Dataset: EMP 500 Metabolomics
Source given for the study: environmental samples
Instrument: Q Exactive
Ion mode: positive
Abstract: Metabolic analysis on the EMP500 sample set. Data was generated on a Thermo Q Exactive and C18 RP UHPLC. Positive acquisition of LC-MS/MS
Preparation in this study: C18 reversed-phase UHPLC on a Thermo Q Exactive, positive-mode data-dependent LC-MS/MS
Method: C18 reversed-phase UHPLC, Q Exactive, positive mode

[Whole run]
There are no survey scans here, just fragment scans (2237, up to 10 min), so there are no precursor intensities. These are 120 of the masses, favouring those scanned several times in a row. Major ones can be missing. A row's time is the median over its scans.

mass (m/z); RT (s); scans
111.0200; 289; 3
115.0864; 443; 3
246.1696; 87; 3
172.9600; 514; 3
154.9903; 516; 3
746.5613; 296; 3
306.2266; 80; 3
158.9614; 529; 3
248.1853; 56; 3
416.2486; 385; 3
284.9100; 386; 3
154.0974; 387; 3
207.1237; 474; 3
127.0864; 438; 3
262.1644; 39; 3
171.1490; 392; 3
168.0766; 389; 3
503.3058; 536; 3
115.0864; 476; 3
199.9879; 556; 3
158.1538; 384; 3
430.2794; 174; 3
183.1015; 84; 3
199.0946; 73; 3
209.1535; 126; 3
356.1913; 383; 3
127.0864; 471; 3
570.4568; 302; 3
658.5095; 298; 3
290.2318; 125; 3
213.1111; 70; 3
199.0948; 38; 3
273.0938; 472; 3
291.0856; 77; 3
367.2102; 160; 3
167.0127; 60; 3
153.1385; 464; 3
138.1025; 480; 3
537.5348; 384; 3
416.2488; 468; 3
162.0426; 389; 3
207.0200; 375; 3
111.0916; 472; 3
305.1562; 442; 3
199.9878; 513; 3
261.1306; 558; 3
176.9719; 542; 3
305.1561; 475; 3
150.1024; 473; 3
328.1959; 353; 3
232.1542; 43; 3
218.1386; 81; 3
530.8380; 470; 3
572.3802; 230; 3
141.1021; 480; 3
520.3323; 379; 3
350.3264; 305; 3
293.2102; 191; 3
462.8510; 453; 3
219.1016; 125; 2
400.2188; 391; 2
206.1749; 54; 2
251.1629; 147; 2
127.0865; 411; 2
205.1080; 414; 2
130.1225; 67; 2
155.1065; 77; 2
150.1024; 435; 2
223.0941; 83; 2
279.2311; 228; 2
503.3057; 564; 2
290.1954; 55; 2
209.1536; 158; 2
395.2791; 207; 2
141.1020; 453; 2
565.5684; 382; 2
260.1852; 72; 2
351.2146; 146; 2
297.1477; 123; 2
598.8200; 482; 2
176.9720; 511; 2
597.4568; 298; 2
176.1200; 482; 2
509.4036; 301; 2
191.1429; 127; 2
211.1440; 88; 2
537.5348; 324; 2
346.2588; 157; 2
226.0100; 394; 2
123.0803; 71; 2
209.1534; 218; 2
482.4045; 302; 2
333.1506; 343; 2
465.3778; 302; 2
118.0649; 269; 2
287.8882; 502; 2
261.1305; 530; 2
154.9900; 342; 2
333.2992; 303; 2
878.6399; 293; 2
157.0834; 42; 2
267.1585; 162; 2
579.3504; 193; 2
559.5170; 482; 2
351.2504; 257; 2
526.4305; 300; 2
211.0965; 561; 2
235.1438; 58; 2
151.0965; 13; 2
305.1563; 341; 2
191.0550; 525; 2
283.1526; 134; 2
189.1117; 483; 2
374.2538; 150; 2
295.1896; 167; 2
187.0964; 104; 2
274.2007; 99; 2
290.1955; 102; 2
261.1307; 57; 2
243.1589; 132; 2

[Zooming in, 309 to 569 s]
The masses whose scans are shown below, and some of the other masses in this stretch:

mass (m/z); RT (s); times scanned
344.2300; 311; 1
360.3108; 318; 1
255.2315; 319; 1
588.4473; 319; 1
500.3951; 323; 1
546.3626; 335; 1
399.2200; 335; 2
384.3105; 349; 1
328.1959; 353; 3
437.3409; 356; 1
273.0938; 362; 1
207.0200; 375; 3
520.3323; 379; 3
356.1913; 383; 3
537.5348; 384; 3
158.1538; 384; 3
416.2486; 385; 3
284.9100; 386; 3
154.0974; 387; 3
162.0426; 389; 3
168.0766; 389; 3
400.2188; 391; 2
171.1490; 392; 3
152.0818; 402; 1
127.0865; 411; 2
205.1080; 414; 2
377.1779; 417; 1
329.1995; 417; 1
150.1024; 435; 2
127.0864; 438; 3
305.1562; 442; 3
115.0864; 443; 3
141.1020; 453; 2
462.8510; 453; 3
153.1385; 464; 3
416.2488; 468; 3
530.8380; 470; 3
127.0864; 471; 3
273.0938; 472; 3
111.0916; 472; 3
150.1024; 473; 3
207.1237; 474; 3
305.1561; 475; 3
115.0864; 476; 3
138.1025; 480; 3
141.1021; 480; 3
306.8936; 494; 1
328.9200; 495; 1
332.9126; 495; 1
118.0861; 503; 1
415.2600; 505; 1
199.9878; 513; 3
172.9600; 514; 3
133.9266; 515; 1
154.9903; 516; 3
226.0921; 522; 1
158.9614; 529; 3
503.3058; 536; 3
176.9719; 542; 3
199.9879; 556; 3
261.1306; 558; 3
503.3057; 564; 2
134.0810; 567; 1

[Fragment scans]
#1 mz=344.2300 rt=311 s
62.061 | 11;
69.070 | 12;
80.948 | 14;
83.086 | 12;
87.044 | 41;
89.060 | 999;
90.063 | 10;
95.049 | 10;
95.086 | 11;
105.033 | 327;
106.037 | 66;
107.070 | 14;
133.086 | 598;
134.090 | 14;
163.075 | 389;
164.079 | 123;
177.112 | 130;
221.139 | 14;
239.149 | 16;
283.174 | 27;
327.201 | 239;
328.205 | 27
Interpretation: [M+NH4]+ of C14H30O8; best candidate, uncertain: heptaethylene glycol, OCCOCCOCCOCCOCCOCCOCCO. (p = 0.61).
Peak assignments:
- m/z 87.044 C4H7O2+
- m/z 89.060 C4H9O2+
- m/z 105.033 C7H5O+
- m/z 133.086 C6H13O3+
- m/z 163.075 C10H11O2+
- m/z 177.112 C8H17O4+
- m/z 327.201 C14H31O8+
Chance of each structure for C14H30O8 [M+NH4]+:
- heptaethylene glycol, OCCOCCOCCOCCOCCOCCOCCO 0.61
- other 0.39

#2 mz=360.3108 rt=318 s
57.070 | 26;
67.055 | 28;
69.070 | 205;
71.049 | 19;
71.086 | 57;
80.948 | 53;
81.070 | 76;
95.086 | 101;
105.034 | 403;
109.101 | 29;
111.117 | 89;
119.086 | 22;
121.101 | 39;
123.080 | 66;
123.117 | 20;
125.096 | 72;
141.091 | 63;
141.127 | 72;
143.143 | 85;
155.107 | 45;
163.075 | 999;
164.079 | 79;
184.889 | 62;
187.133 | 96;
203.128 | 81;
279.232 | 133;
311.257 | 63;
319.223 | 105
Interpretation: C20H42NO4+; most likely C20H38O4 as [M+NH4]+. No structure assigned.

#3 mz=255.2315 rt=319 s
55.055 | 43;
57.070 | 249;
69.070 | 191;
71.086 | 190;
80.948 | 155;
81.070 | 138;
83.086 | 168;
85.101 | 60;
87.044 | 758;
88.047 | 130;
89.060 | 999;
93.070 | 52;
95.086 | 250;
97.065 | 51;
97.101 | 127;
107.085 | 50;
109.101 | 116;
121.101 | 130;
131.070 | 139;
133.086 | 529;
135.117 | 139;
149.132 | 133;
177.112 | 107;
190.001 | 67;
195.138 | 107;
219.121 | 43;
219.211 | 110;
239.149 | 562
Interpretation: C16H31O2+; most likely C16H30O2 as [M+H]+. No structure assigned. (p = 0.74).
Peak assignments:
- m/z 55.055 C4H7+
- m/z 57.070 C4H9+
- m/z 69.070 C5H9+
- m/z 71.086 C5H11+
- m/z 81.070 C6H9+
- m/z 83.086 C6H11+
- m/z 85.101 C6H13+
- m/z 87.044 C4H7O2+
- m/z 93.070 C7H9+
- m/z 95.086 C7H11+
- m/z 97.065 C6H9O+
- m/z 97.101 C7H13+
- m/z 107.085 C8H11+
- m/z 109.101 C8H13+
- m/z 121.101 C9H13+
- m/z 135.117 C10H15+
- m/z 219.211 C16H27+

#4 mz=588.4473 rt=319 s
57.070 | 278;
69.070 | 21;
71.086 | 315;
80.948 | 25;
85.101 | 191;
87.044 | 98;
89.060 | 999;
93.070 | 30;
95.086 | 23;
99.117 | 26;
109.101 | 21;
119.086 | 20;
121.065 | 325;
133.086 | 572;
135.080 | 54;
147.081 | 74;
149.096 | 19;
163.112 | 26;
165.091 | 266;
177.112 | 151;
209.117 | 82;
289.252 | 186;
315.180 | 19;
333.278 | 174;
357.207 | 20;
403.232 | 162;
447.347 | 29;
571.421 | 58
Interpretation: Tentatively CCCCCCCCCCCCc1ccc(OCCOCCOCCOCCOCCOCCOCCO)cc1 or a related isomer (C32H58O8, [M+NH4]+). (p = 0.52).
Peak assignments:
- m/z 57.070 C4H9+
- m/z 71.086 C5H11+
- m/z 85.101 C6H13+
- m/z 87.044 C4H7O2+
- m/z 121.065 C8H9O+
- m/z 135.080 C9H11O+
- m/z 147.081 C10H11O+
- m/z 165.091 C10H13O2+
- m/z 209.117 C12H17O3+
- m/z 289.252 C20H33O+
- m/z 403.232 C20H35O8+
- m/z 571.421 C32H59O8+
Chance of each structure for C32H58O8 [M+NH4]+:
- CCCCCCCCCCCCc1ccc(OCCOCCOCCOCCOCCOCCOCCO)cc1 0.09
- CCCCCCCCCCC(C)c1ccc(OCCOCCOCCOCCOCCOCCOCCO)cc1 (in silico) 0.03
- other 0.88

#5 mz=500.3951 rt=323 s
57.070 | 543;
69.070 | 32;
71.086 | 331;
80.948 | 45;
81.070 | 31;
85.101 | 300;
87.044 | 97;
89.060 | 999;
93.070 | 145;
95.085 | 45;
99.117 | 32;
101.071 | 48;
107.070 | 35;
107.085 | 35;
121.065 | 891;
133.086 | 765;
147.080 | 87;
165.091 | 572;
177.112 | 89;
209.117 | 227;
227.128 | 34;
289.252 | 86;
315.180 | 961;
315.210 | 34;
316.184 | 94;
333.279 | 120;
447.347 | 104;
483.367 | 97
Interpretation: Tentatively CCCCCCCCCCCCc1ccc(OCCOCCOCCOCCOCCO)cc1 or a related isomer (C28H50O6, [M+NH4]+). (p = 0.51).
Peak assignments:
- m/z 57.070 C4H9+
- m/z 71.086 C5H11+
- m/z 85.101 C6H13+
- m/z 87.044 C4H7O2+
- m/z 93.070 C7H9+
- m/z 95.085 C7H11+
- m/z 121.065 C8H9O+
- m/z 147.080 C10H11O+
- m/z 165.091 C10H13O2+
- m/z 209.117 C12H17O3+
- m/z 315.180 C16H27O6+
- m/z 447.347 C28H47O4+
- m/z 483.367 C28H51O6+
Chance of each structure for C28H50O6 [M+NH4]+:
- CCCCCCCCCCCCc1ccc(OCCOCCOCCOCCOCCO)cc1 0.17
- CCCCCCCCCC(C)(C)c1ccc(OCCOCCOCCOCCOCCO)cc1 (in silico) 0.05
- other 0.78

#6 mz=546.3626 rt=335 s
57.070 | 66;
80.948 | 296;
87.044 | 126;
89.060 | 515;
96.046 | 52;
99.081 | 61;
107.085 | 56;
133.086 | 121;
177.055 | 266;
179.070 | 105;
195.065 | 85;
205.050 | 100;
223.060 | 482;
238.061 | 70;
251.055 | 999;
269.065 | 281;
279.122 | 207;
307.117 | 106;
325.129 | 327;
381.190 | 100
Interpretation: C28H52NO9+; most likely C28H48O9 as [M+NH4]+. No structure assigned. (p = 0.83).
Peak assignments:
- m/z 57.070 C4H9+
- m/z 87.044 C4H7O2+
- m/z 89.060 C4H9O2+
- m/z 99.081 C6H11O+
- m/z 107.085 C8H11+
- m/z 133.086 C6H13O3+
- m/z 177.055 C10H9O3+
- m/z 179.070 C10H11O3+
- m/z 195.065 C10H11O4+
- m/z 205.050 C11H9O4+
- m/z 223.060 C11H11O5+
- m/z 251.055 C12H11O6+
- m/z 269.065 C12H13O7+
- m/z 279.122 C15H19O5+

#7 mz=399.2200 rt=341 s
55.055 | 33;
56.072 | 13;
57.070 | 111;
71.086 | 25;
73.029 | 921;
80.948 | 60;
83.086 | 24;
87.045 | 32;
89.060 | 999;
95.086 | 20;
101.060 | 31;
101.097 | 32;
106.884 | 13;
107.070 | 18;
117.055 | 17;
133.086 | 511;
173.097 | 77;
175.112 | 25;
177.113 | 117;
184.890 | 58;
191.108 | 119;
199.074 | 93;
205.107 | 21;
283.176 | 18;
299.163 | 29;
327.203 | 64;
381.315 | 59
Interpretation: C17H35O10+; most likely C17H34O10 as [M+H]+. No structure assigned. This scan alone may not settle the call. (p = 0.75).
Peak assignments:
- m/z 57.070 C4H9+
- m/z 73.029 C3H5O2+
- m/z 89.060 C4H9O2+
- m/z 133.086 C6H13O3+
- m/z 173.097 C12H13O+
- m/z 177.113 C8H17O4+
- m/z 191.108 C12H15O2+
Chance of each structure for C17H34O10 [M+H]+:
- O=COCCOCCOCCOCCOCCOCCOCCOCCO (in silico) 0.12
- O=C(O)CCOCCOCCOCCOCCOCCOCCOCCO 0.11
- other 0.77

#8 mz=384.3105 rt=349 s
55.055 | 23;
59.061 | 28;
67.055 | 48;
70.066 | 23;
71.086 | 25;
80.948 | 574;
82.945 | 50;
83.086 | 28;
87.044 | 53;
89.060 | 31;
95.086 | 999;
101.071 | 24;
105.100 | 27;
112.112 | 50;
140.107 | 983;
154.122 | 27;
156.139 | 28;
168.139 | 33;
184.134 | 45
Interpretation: Best ion formula, uncertain: C22H42NO4+. (p = 0.64).
Peak assignments:
- m/z 67.055 C5H7+
- m/z 87.044 C4H7O2+
- m/z 95.086 C7H11+
- m/z 112.112 C7H14N+
- m/z 140.107 C8H14NO+
- m/z 184.134 C10H18NO2+

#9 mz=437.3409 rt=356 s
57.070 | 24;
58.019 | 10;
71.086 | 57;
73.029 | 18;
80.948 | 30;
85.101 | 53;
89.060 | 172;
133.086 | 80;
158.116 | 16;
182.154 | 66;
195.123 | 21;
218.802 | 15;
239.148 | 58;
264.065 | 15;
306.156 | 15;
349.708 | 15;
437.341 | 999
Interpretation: Tentatively 2-phytyl-1,4-naphthoquinone, CC(=CCC1=CC(=O)c2ccccc2C1=O)CCCC(C)CCCC(C)CCCC(C)C or a related isomer (C30H44O2, [M+H]+). This scan alone may not settle the call. (p = 0.60).
Peak assignments:
- m/z 57.070 C4H9+
- m/z 71.086 C5H11+
- m/z 73.029 C3H5O2+
- m/z 85.101 C6H13+
- m/z 437.341 C30H45O2+ precursor

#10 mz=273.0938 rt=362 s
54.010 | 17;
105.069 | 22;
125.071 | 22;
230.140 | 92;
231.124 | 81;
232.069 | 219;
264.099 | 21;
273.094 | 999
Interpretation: Ion formula C10H18NaO7+; adduct and structure open. This ion alone may not settle the call.

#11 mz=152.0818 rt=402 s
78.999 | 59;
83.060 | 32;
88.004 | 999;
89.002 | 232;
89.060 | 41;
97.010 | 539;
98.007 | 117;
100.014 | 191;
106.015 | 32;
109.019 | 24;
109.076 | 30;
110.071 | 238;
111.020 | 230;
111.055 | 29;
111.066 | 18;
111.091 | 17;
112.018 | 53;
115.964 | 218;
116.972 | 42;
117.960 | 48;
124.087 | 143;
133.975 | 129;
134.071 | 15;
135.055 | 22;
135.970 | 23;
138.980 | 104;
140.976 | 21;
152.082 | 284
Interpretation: Best ion formula, uncertain: C7H10N3O+.

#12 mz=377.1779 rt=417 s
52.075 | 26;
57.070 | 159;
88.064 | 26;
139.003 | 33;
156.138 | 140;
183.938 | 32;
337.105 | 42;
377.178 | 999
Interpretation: Ion formula C15H30NaO9+; adduct and structure open. This ion alone may not settle the call.

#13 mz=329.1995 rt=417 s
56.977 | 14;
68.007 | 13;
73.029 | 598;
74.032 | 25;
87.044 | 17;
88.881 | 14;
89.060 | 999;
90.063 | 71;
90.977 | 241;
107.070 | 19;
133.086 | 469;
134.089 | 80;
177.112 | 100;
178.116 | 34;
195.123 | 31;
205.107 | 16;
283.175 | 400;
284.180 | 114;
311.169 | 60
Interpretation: [M+NH4]+ of C13H26O8; best candidate, uncertain: O=COCCOCCOCCOCCOCCOCCO. What was isolated is the M+1 isotope of that ion. (p = 0.65)

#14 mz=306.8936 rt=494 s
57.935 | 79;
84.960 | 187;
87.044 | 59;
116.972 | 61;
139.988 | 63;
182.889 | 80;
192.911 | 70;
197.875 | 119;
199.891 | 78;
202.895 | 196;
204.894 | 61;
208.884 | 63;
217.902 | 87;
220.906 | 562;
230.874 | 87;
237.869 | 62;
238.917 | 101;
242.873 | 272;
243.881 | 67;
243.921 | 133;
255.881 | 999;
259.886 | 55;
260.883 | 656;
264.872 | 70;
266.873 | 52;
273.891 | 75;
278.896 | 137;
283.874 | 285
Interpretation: Reads as inorganic or metal-containing ion. (p = 0.80)

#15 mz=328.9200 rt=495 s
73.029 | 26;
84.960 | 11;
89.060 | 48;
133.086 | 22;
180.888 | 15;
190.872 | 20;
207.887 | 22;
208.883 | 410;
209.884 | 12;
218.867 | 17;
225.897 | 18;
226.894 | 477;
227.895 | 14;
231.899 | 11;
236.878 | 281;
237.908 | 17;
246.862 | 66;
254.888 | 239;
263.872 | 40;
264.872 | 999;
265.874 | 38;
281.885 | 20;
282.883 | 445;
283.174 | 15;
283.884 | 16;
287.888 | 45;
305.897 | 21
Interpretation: Reads as inorganic or metal-containing ion. (p = 0.80)

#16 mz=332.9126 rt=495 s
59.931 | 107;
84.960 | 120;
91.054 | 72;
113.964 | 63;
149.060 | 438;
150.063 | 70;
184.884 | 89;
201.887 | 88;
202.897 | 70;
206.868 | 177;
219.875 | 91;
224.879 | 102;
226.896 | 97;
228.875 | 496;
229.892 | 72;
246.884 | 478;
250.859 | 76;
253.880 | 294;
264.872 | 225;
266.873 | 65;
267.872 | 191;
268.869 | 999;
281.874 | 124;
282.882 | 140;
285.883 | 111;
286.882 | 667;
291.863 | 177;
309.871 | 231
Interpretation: Reads as inorganic or metal-containing ion. (p = 0.80)

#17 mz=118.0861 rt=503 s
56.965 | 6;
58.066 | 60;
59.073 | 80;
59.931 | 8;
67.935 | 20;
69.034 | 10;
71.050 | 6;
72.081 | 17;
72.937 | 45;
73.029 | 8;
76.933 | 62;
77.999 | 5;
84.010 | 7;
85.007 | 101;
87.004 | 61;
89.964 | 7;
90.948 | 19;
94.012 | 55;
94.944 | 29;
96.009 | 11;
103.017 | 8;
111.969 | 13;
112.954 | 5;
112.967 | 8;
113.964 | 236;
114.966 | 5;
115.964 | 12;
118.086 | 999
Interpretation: Best ion formula, uncertain: C5H12NO2+.

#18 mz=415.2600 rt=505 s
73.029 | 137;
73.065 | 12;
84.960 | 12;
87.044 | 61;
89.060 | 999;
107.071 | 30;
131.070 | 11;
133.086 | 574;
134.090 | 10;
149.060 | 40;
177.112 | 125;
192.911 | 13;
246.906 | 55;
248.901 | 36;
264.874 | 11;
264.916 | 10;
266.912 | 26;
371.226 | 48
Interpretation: Candidate ion formulas, none certain: C22H40O5P+, score 0.69. Top candidate: [M+H]+ of C22H39O5P. If C22H40O5P+: fragment formulas: 149.060 C9H9O2+, 87.044 C4H7O2+, 73.029 C3H5O2+. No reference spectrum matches.

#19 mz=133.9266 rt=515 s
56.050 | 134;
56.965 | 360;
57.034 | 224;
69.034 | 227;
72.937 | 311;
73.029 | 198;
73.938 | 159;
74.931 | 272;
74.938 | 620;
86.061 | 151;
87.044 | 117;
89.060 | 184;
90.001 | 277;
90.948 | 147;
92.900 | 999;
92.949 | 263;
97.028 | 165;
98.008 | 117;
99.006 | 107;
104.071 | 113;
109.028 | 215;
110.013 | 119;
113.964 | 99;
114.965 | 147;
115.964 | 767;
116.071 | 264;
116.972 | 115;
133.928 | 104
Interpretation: Reads as inorganic or metal-containing ion. This scan alone may not settle the call. (p = 0.78)

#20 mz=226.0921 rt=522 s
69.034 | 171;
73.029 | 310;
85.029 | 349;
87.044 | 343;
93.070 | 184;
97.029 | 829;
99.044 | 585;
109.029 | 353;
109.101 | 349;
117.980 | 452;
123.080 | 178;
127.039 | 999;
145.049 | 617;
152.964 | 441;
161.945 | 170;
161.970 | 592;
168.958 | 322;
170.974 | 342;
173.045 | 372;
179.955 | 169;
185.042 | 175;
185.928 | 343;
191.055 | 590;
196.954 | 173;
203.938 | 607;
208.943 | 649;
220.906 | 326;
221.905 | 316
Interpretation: C7H16NO7+; most likely C7H12O7 as [M+NH4]+. No structure assigned. Much of the strong signal is not assigned to this ion.

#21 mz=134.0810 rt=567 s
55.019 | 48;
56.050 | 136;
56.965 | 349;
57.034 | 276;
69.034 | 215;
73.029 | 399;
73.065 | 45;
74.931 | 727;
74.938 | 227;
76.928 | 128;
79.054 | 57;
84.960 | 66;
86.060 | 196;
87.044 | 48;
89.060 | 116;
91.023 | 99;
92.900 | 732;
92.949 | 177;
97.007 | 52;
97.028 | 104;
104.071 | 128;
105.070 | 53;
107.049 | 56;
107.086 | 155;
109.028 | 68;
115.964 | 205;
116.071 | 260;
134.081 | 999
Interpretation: Ion formula C5H12NO3+; adduct and structure open. Much of the strong signal is not assigned to this ion.

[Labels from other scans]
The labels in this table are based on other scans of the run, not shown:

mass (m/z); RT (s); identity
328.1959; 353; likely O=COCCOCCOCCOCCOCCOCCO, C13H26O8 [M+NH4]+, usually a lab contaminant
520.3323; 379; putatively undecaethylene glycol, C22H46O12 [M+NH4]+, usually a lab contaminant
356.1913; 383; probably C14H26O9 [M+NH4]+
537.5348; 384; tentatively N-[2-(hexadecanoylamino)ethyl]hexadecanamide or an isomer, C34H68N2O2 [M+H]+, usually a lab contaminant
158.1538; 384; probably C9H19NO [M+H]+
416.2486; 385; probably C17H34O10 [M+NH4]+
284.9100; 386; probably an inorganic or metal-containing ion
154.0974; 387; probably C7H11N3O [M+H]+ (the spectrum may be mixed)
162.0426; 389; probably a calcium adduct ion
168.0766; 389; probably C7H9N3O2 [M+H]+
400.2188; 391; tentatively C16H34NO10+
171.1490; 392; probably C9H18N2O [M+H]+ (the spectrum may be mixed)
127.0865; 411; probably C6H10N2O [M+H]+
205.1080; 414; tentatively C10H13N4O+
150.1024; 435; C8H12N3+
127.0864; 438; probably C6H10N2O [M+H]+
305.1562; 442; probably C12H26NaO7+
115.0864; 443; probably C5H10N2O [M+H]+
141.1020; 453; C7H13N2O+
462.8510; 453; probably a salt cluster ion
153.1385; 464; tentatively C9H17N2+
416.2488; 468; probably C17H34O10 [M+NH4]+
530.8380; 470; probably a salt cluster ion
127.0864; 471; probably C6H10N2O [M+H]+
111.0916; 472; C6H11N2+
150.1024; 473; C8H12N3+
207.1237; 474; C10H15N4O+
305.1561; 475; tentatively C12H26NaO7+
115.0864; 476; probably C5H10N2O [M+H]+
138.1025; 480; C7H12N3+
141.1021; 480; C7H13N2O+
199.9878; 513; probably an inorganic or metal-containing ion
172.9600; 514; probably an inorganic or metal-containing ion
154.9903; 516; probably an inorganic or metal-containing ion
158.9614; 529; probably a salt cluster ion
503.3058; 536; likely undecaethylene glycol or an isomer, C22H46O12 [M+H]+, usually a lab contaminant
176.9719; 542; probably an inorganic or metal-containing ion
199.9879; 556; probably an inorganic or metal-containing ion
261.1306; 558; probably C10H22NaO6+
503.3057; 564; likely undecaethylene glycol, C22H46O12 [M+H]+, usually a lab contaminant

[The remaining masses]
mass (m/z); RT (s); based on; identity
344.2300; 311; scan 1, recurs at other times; tentatively heptaethylene glycol, C14H30O8 [M+NH4]+, usually a lab contaminant (perhaps background, or a peak's tail)
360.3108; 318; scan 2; probably C20H38O4 [M+NH4]+
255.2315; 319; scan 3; probably C16H30O2 [M+H]+
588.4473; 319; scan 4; tentatively CCCCCCCCCCCCc1ccc(OCCOCCOCCOCCOCCOCCOCCO)cc1 or an isomer, C32H58O8 [M+NH4]+, usually a lab contaminant
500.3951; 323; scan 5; tentatively CCCCCCCCCCCCc1ccc(OCCOCCOCCOCCOCCO)cc1 or an isomer, C28H50O6 [M+NH4]+, usually a lab contaminant
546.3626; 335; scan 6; probably C28H48O9 [M+NH4]+
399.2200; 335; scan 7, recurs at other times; probably C17H34O10 [M+H]+ (perhaps background, or a peak's tail)
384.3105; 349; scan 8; tentatively C22H42NO4+
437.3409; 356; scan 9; tentatively 2-phytyl-1,4-naphthoquinone or an isomer, C30H44O2 [M+H]+
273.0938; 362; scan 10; probably C10H18NaO7+
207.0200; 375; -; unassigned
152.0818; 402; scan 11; tentatively C7H10N3O+
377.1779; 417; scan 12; probably C15H30NaO9+
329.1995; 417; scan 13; perhaps an isotope peak of C13H30NO8+
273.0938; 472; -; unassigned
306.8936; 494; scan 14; probably an inorganic or metal-containing ion
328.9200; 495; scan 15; probably an inorganic or metal-containing ion
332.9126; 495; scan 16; probably an inorganic or metal-containing ion
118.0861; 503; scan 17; tentatively C5H12NO2+
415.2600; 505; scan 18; unassigned
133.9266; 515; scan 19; probably an inorganic or metal-containing ion
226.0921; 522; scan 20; probably C7H12O7 [M+NH4]+ (the spectrum may be mixed)
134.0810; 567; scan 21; probably C5H12NO3+ (the spectrum may be mixed)